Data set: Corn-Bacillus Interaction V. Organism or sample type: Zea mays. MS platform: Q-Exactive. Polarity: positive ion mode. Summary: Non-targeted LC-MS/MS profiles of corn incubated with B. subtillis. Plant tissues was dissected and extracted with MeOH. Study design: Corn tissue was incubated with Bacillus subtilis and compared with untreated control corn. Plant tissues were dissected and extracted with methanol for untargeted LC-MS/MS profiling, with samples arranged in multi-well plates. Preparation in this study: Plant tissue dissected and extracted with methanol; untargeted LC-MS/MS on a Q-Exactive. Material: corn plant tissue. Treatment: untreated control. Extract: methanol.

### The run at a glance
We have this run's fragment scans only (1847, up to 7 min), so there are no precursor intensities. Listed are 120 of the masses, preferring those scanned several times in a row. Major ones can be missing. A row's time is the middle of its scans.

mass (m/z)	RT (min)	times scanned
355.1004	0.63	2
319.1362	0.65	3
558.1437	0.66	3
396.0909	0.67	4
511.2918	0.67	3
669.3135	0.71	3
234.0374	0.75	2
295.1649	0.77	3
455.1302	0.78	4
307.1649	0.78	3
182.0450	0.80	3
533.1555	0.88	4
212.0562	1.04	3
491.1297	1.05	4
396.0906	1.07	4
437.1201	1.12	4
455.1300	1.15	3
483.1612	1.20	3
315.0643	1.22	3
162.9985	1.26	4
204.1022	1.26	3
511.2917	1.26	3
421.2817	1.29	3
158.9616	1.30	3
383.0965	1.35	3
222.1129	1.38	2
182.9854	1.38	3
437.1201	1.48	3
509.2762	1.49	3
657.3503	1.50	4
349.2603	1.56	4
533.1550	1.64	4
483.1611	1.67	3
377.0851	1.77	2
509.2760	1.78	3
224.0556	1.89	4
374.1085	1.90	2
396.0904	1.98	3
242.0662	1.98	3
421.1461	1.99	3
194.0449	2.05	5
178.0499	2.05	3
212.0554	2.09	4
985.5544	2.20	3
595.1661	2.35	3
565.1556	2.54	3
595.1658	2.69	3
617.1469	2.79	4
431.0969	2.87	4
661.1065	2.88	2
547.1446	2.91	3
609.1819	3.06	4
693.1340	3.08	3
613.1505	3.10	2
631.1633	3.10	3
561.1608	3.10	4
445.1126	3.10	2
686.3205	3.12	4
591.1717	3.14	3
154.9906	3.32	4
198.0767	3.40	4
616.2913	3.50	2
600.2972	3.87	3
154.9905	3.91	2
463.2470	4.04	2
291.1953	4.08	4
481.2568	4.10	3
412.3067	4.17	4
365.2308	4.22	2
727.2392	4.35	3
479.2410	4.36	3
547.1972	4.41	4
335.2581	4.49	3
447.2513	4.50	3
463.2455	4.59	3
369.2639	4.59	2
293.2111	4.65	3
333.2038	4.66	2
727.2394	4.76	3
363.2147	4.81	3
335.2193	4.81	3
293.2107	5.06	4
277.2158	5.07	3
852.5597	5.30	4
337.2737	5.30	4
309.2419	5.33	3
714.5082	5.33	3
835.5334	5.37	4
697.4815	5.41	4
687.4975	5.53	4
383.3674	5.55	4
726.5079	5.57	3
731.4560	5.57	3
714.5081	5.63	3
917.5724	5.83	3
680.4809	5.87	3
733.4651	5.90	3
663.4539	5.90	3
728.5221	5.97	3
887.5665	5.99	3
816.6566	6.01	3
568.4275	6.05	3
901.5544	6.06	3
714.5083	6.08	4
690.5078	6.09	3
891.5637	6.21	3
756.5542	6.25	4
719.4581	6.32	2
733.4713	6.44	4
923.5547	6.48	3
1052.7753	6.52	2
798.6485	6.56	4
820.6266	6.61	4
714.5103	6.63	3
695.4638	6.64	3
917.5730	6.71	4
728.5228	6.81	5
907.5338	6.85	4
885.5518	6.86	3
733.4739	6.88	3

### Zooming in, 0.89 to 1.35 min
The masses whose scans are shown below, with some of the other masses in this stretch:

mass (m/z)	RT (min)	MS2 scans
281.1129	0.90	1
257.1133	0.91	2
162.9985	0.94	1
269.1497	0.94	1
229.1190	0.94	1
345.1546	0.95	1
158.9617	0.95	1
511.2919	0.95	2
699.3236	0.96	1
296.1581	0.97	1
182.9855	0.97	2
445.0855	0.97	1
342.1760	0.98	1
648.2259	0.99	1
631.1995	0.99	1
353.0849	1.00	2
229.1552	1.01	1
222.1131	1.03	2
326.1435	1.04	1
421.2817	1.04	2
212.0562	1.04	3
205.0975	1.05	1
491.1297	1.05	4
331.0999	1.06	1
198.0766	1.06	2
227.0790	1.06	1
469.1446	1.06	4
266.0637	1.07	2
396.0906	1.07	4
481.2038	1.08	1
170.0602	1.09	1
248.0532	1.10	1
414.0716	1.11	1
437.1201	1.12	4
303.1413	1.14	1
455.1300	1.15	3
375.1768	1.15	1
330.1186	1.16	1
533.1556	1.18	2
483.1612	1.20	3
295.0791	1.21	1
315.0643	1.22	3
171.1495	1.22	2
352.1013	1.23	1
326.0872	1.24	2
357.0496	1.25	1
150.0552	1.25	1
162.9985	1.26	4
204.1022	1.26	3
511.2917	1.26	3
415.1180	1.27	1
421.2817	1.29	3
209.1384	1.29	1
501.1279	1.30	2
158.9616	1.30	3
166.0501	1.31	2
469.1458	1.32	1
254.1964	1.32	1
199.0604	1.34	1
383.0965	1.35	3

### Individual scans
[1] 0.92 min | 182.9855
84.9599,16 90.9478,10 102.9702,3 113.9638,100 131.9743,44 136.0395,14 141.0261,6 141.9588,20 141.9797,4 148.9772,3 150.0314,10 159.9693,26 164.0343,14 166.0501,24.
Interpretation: Likely inorganic or metal-containing ion. (p = 0.80)

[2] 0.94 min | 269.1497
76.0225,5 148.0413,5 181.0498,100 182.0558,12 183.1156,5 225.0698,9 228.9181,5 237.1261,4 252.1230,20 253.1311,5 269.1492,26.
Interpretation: Neutral losses: NH3 to 252.1230. Ranked ion formulas (unconfirmed): C13H21N2O4+, score 0.89. If right, neutral C13H20N2O4, [M+H]+. If C13H21N2O4+: fragments: 252.1230 C13H18NO4+, 181.0498 C9H9O4+. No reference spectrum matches.

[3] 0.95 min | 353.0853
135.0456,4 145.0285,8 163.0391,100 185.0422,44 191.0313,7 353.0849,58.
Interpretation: [M+Na]+ of C14H18O9; probably Vanillic acid 4-beta-d-glucoside, COc1cc(C(=O)O)ccc1OC1OC(CO)C(O)C(O)C1O or a near isomer. (p = 0.78).
Chance of each structure for C14H18O9 [M+Na]+:
- 0.10 Vanillic acid 4-beta-d-glucoside, COc1cc(C(=O)O)ccc1OC1OC(CO)C(O)C(O)C1O
- 0.90 none of these
Annotated peaks:
- 145.0285: C9H5O2+
- 163.0391: C9H7O3+ (loss of C5H11NaO6)
- 185.0422: C6H10NaO5+ (loss of C8H8O4)
- 191.0313: C8H8NaO4+ (loss of C6H10O5)
- 353.0849: C14H18NaO9+ (precursor)

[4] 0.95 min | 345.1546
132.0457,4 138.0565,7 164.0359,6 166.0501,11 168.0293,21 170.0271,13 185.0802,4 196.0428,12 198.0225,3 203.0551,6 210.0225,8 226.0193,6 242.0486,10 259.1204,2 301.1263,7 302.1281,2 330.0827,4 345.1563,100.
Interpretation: No confident formula. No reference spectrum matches.

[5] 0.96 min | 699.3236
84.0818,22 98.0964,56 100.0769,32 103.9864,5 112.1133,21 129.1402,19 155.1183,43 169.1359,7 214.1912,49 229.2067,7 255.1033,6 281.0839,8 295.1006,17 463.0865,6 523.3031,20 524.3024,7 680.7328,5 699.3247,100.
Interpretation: Low-mass fragments fit 155.1183 C8H15N2O+, 98.0964 C6H12N+. No confident formula. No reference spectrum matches.

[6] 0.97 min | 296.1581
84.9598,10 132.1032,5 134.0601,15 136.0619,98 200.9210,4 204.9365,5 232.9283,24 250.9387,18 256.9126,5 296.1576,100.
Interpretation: Ion formula C12H23N3NaO4+; adduct and structure open. This ion alone may not settle the call.

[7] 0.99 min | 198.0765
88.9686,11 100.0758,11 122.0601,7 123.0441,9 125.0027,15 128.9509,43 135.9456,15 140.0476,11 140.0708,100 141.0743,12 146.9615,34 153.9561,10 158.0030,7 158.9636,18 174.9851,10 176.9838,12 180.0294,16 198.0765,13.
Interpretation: Ion formula probably C9H12NO4+. A better scan would help confirm this. Much of the strong signal is not assigned to this ion.

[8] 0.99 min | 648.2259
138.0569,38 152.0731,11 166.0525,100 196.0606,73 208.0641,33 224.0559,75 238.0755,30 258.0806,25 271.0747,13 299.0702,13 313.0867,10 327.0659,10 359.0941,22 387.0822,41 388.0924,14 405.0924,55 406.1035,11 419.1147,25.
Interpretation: Ion formula probably C26H38N3O16+. This ion alone may not settle the call. (p = 0.69).
Annotated peaks:
- 166.0525: C11H6N2+•
- 196.0606: C9H10NO4+
- 208.0641: C13H8N2O+•
- 224.0559: C10H10NO5+
- 271.0747: C19H11O2+
- 299.0702: C20H11O3+
- 359.0941: C10H19N2O12+
- 406.1035: C23H18O7+•
- 419.1147: C12H23N2O14+

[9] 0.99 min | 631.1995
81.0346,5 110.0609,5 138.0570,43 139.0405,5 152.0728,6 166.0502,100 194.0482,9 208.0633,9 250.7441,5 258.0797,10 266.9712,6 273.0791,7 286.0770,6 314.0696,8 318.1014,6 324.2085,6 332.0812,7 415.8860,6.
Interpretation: Ion formula probably C26H35N2O16+. This ion alone may not settle the call. (p = 0.63).
Annotated peaks:
- 110.0609: C6H8NO+
- 166.0502: C8H8NO3+
- 258.0797: C17H10N2O+•
- 286.0770: C8H16NO10+
- 332.0812: C9H18NO12+

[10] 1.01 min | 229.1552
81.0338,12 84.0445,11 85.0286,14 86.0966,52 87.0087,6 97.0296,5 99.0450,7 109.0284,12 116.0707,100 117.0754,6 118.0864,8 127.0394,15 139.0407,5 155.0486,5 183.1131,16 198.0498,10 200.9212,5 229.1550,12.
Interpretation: C11H21N2O3+; most likely C11H20N2O3 as [M+H]+. No structure assigned. (p = 0.87).
Annotated peaks:
- 81.0338: C5H5O+ (loss of C6H16N2O2)
- 84.0445: C4H6NO+ (loss of C7H15NO2)
- 85.0286: C4H5O2+ (loss of C7H16N2O)
- 86.0966: C5H12N+ (loss of C6H9NO3)
- 87.0087: C3H3O3+ (loss of C8H18N2)
- 99.0450: C5H7O2+ (loss of C6H14N2O)
- 109.0284: C6H5O2+
- 116.0707: C5H10NO2+ (loss of C6H11NO)
- 118.0864: C5H12NO2+ (loss of C6H9NO)
- 127.0394: C6H7O3+ (loss of C5H14N2)
- 183.1131: C9H15N2O2+ (loss of C2H6O)
- 229.1550: C11H21N2O3+ (precursor)

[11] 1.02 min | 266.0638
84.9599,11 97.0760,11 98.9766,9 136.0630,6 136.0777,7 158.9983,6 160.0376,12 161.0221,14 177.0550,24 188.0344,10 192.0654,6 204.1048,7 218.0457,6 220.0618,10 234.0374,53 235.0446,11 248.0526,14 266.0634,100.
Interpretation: Ion formula probably C10H13NNaO6+. (p = 0.70).
Annotated peaks:
- 160.0376: C7H7NNaO2+ (loss of C3H6O4)
- 177.0550: C10H9O3+
- 188.0344: C10H6NO3+
- 192.0654: C10H10NO3+
- 234.0374: C9H9NNaO5+ (loss of CH4O)
- 235.0446: C9H10NNaO5+•
- 248.0526: C10H11NNaO5+ (loss of H2O)
- 266.0634: C10H13NNaO6+ (precursor)

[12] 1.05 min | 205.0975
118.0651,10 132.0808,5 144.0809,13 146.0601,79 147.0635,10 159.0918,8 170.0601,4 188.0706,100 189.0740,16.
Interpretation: [M+H]+, C11H12N2O2, NC(Cc1c[nH]c2ccccc12)C(=O)O, Tryptophan [level 2] Ambiguous: O=C(O)CNCc1c[nH]c2ccccc12 fits too.
Annotated peaks:
- 118.0651: C8H8N+ (loss of C3H5NO2)
- 132.0808: C9H10N+ (loss of C2H3NO2)
- 144.0809: C10H10N+ (loss of CH3NO2)
- 146.0601: C9H8NO+ (loss of C2H5NO)
- 159.0918: C10H11N2+ (loss of CH2O2)
- 170.0601: C11H8NO+ (loss of H2O + NH3)
- 188.0706: C11H10NO2+ (loss of NH3)

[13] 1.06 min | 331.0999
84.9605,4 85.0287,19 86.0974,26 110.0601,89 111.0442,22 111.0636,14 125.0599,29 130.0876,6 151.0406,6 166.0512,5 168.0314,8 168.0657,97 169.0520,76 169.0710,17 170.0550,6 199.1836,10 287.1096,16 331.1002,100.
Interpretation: Neutral losses: CO2 to 287.1096. Low-mass fragments fit 168.0657 C8H10NO3+, 125.0599 C7H9O2+, 111.0442 C6H7O2+, 110.0601 C6H8NO+, 85.0287 C4H5O2+. No confident formula. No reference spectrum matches.

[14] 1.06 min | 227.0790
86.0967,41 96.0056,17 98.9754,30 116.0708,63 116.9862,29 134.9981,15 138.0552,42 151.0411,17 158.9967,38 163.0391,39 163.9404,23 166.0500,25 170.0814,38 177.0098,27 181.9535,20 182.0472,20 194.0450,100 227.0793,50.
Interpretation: Appears at about the same time as scan 12, and together they fit one molecule, C11H12N2O2, as [M+H]+ there and [M+Na]+ here. Likely Tryptophan, NC(Cc1c[nH]c2ccccc12)C(=O)O (C11H12N2O2, [M+Na]+). This ion alone may not settle the call. (p = 0.79).
Annotated peaks:
- 96.0056: C2H3NNaO2+ (loss of C9H9N)
- 116.0708: C5H10NO2+ (loss of C6H2NNa)
- 138.0552: C7H8NO2+ (loss of C4H4NNa)
- 166.0500: C9H7N2Na+•
- 170.0814: C9H11N2Na+•
- 227.0793: C11H12N2NaO2+ (precursor)

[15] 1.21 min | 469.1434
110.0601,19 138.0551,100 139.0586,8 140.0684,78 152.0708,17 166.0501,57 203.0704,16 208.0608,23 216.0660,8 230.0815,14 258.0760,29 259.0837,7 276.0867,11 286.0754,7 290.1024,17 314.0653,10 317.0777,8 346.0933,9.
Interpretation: Low-mass fragments fit 152.0708 C8H10NO2+, 138.0551 C7H8NO2+, 110.0601 C6H8NO+. Ranked ion formulas (unconfirmed): C18H26N2NaO11+, score 0.10. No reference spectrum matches.

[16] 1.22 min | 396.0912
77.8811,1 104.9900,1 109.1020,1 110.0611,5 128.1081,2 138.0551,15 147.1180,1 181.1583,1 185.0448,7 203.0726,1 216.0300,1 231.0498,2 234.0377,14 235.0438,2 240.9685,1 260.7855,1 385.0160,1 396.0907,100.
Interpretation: Tentatively DIMBOA + O-Hex, COc1ccc2c(c1)OC(OC1OC(CO)C(O)C(O)C1O)C(=O)N2O or a related isomer (C15H19NO10, [M+Na]+). (p = 0.66).
Annotated peaks:
- 109.1020: C8H13+
- 138.0551: C7H8NO2+
- 185.0448: C8H9O5+
- 216.0300: C11H6NO4+
- 231.0498: C9H11O7+ (loss of C6H8NNaO3)
- 234.0377: C9H9NNaO5+ (loss of C6H10O5)
- 396.0907: C15H19NNaO10+ (precursor)

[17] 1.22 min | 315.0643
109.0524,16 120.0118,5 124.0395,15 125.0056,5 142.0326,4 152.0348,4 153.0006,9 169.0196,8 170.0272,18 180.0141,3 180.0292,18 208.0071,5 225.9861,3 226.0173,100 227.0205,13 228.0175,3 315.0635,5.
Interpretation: Ranked ion formulas (unconfirmed): C12H15N2O6S+, score 0.66. If right, neutral C12H14N2O6S, [M+H]+. If C12H15N2O6S+: fragments: 226.0173 C9H8NO4S+, 208.0071 C9H6NO3S+, 180.0292 C8H6NO4+, 170.0272 C7H8NO2S+, 153.0006 C7H5O2S+, 125.0056 C6H5OS+, 124.0395 C6H6NO2+, 120.0118 C3H6NO2S+. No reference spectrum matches.

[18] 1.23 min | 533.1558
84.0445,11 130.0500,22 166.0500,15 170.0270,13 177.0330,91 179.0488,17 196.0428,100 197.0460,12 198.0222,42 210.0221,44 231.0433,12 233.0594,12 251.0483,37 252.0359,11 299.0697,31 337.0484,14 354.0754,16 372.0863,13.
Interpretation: C20H29N4O11S+; most likely C20H28N4O11S as [M+H]+. No structure assigned. (p = 0.81).
Annotated peaks:
- 84.0445: C4H6NO+
- 130.0500: C5H8NO3+
- 166.0500: C8H8NO3+
- 170.0270: C7H8NO2S+
- 196.0428: C9H10NO2S+
- 198.0222: C8H8NO3S+
- 210.0221: C9H8NO3S+
- 252.0359: C7H10NO9+
- 299.0697: C12H15N2O5S+
- 337.0484: C14H13N2O6S+ (loss of C6H16N2O5)
- 354.0754: C14H16N3O6S+ (loss of C6H13NO5)
- 372.0863: C14H18N3O7S+ (loss of C6H11NO4)

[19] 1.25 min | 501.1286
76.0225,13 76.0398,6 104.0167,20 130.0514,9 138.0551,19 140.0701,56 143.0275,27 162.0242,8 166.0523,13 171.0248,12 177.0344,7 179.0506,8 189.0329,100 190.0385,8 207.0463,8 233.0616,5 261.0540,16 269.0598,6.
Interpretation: Ion formula probably C19H25N4O10S+. (p = 0.64).
Annotated peaks:
- 76.0225: C2H6NS+
- 76.0398: C2H6NO2+
- 104.0167: C3H6NOS+
- 138.0551: C7H8NO2+
- 140.0701: C7H10NO2+
- 143.0275: C5H7N2OS+
- 171.0248: C2H7N2O7+
- 233.0616: C4H13N2O9+

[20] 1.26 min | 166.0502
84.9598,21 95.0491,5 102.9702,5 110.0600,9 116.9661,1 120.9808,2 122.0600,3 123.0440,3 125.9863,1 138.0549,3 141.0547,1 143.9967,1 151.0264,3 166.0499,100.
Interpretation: Probably not a sample metabolite as such: calcium adduct ion, CaC2H12N3O3+. (p = 0.59)

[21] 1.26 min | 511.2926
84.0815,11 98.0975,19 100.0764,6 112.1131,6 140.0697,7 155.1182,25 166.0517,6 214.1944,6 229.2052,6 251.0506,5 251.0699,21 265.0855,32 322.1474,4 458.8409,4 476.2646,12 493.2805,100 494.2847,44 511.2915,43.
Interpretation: C28H39N4O5+; most likely C28H38N4O5 as [M+H]+. No structure assigned. A better scan would help confirm this. (p = 0.87).
Annotated peaks:
- 84.0815: C5H10N+
- 100.0764: C5H10NO+
- 112.1131: C7H14N+
- 155.1182: C8H15N2O+
- 251.0699: C16H11O3+
- 265.0855: C17H13O3+
- 493.2805: C28H37N4O4+ (loss of H2O)
- 511.2915: C28H39N4O5+ (precursor)

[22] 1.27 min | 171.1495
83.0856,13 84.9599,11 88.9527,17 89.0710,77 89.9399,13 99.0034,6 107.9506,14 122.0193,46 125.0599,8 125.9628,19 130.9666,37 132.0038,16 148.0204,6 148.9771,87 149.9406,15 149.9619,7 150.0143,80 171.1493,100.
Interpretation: Ion formula probably C9H19N2O+. A better scan would help confirm this. Much of the strong signal is not assigned to this ion.

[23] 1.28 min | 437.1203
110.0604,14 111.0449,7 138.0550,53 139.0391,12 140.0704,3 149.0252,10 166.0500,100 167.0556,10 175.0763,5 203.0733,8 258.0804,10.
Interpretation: Low-mass fragments fit 139.0391 C7H7O3+, 138.0550 C7H8NO2+, 111.0449 C6H7O2+, 110.0604 C6H8NO+. No confident formula. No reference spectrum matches.

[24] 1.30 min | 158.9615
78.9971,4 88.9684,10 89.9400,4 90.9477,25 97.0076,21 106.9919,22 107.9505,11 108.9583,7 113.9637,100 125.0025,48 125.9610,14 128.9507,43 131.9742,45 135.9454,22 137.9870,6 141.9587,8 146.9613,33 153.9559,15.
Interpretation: Likely salt cluster ion. (p = 0.80)

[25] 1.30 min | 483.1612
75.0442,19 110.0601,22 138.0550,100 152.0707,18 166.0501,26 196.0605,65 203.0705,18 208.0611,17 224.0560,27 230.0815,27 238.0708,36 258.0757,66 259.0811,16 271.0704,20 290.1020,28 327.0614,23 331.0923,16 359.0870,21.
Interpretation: Ion formula probably C21H27N2O11+. (p = 0.62).
Annotated peaks:
- 75.0442: C3H7O2+
- 110.0601: C6H8NO+
- 138.0550: C7H8NO2+
- 152.0707: C8H10NO2+
- 166.0501: C8H8NO3+
- 196.0605: C9H10NO4+
- 203.0705: C12H11O3+
- 208.0611: C10H10NO4+
- 224.0560: C10H10NO5+
- 230.0815: C13H12NO3+
- 238.0708: C11H12NO5+
- 258.0757: C14H12NO4+
- 271.0704: C14H11N2O4+
- 290.1020: C15H16NO5+ (loss of C6H11NO6)
- 331.0923: C16H15N2O6+ (loss of C5H12O5)

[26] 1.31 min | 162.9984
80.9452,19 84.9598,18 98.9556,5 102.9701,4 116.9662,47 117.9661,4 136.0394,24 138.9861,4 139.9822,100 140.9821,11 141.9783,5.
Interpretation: Likely inorganic or metal-containing ion. (p = 0.80)

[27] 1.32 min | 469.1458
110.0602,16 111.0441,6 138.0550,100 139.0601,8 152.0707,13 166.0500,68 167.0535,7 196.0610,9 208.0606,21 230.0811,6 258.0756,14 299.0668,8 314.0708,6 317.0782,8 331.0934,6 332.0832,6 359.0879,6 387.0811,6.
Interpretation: Likely metal adduct ion. (p = 0.52)

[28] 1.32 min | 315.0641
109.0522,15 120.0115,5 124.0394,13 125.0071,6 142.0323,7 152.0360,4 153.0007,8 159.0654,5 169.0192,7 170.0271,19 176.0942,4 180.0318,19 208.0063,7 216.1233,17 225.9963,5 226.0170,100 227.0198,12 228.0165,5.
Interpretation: Low-mass fragments fit 159.0654 C7H11O4+, 124.0394 C6H6NO2+. Ranked ion formulas (unconfirmed): C12H15N2O6S+, score 0.16. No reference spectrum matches.

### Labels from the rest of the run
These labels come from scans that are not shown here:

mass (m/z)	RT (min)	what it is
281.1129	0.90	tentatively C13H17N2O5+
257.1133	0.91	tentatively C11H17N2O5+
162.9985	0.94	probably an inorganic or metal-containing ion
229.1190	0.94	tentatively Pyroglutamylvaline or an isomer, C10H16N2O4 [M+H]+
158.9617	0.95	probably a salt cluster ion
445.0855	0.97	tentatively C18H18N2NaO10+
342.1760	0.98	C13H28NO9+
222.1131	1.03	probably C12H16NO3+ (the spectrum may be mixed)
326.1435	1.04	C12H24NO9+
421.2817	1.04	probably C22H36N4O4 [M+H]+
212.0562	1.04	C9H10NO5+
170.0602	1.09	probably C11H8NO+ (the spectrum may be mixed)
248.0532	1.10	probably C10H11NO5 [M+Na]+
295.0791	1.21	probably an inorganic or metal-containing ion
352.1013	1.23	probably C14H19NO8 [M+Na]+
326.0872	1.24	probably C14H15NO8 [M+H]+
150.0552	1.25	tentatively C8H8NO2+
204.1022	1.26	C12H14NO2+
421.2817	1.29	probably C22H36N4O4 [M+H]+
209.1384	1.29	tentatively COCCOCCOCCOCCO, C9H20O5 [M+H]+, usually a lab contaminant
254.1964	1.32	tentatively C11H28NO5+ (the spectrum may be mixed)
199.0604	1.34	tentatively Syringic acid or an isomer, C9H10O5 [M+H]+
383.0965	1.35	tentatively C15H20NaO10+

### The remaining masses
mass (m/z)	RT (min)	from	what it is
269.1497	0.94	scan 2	unassigned
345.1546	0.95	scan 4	unassigned
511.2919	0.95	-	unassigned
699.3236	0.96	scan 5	unassigned
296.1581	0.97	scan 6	probably C12H23N3NaO4+
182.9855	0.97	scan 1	probably an inorganic or metal-containing ion
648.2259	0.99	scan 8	tentatively C26H38N3O16+
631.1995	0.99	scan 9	tentatively C26H35N2O16+
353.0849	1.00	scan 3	likely Vanillic acid 4-beta-d-glucoside or an isomer, C14H18O9 [M+Na]+
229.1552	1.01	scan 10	probably C11H20N2O3 [M+H]+
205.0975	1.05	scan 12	putatively Tryptophan or an isomer, C11H12N2O2 [M+H]+
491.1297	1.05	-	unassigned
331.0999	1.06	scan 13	unassigned
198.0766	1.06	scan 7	tentatively C9H12NO4+ (the spectrum may be mixed)
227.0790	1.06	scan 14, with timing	probably [M+Na]+ of the molecule that gives 205.0975 (putatively Tryptophan or an isomer)
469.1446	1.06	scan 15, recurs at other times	unassigned (perhaps background, or a peak's tail)
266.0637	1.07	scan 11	tentatively C10H13NNaO6+
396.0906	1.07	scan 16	tentatively DIMBOA + O-Hex or an isomer, C15H19NO10 [M+Na]+
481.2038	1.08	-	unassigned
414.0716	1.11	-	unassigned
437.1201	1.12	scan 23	unassigned
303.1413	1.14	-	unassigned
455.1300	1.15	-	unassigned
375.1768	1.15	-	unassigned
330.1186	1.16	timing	probably [M+H]+ of the molecule that gives 352.1013 (C14H19NO8)
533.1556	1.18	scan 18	probably C20H28N4O11S [M+H]+
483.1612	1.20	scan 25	tentatively C21H27N2O11+
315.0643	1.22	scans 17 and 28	unassigned
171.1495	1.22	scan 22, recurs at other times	tentatively C9H19N2O+ (the spectrum may be mixed) (perhaps background, or a peak's tail)
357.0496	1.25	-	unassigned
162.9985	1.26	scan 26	probably an inorganic or metal-containing ion
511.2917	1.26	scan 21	probably C28H38N4O5 [M+H]+
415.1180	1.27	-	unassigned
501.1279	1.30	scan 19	tentatively C19H25N4O10S+
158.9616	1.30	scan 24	probably a salt cluster ion
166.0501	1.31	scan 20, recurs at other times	probably a calcium adduct ion (perhaps background, or a peak's tail)
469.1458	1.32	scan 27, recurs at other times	probably a metal adduct ion (perhaps background, or a peak's tail)

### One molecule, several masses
- At 1.05 min, 2 masses probably come from one molecule, putatively Tryptophan or an isomer (C11H12N2O2): 205.0975 [M+H]+ and 227.0790 [M+Na]+.
- At 1.23 min, 2 masses probably come from one molecule, C14H19NO8: 352.1013 [M+Na]+ and 330.1186 [M+H]+.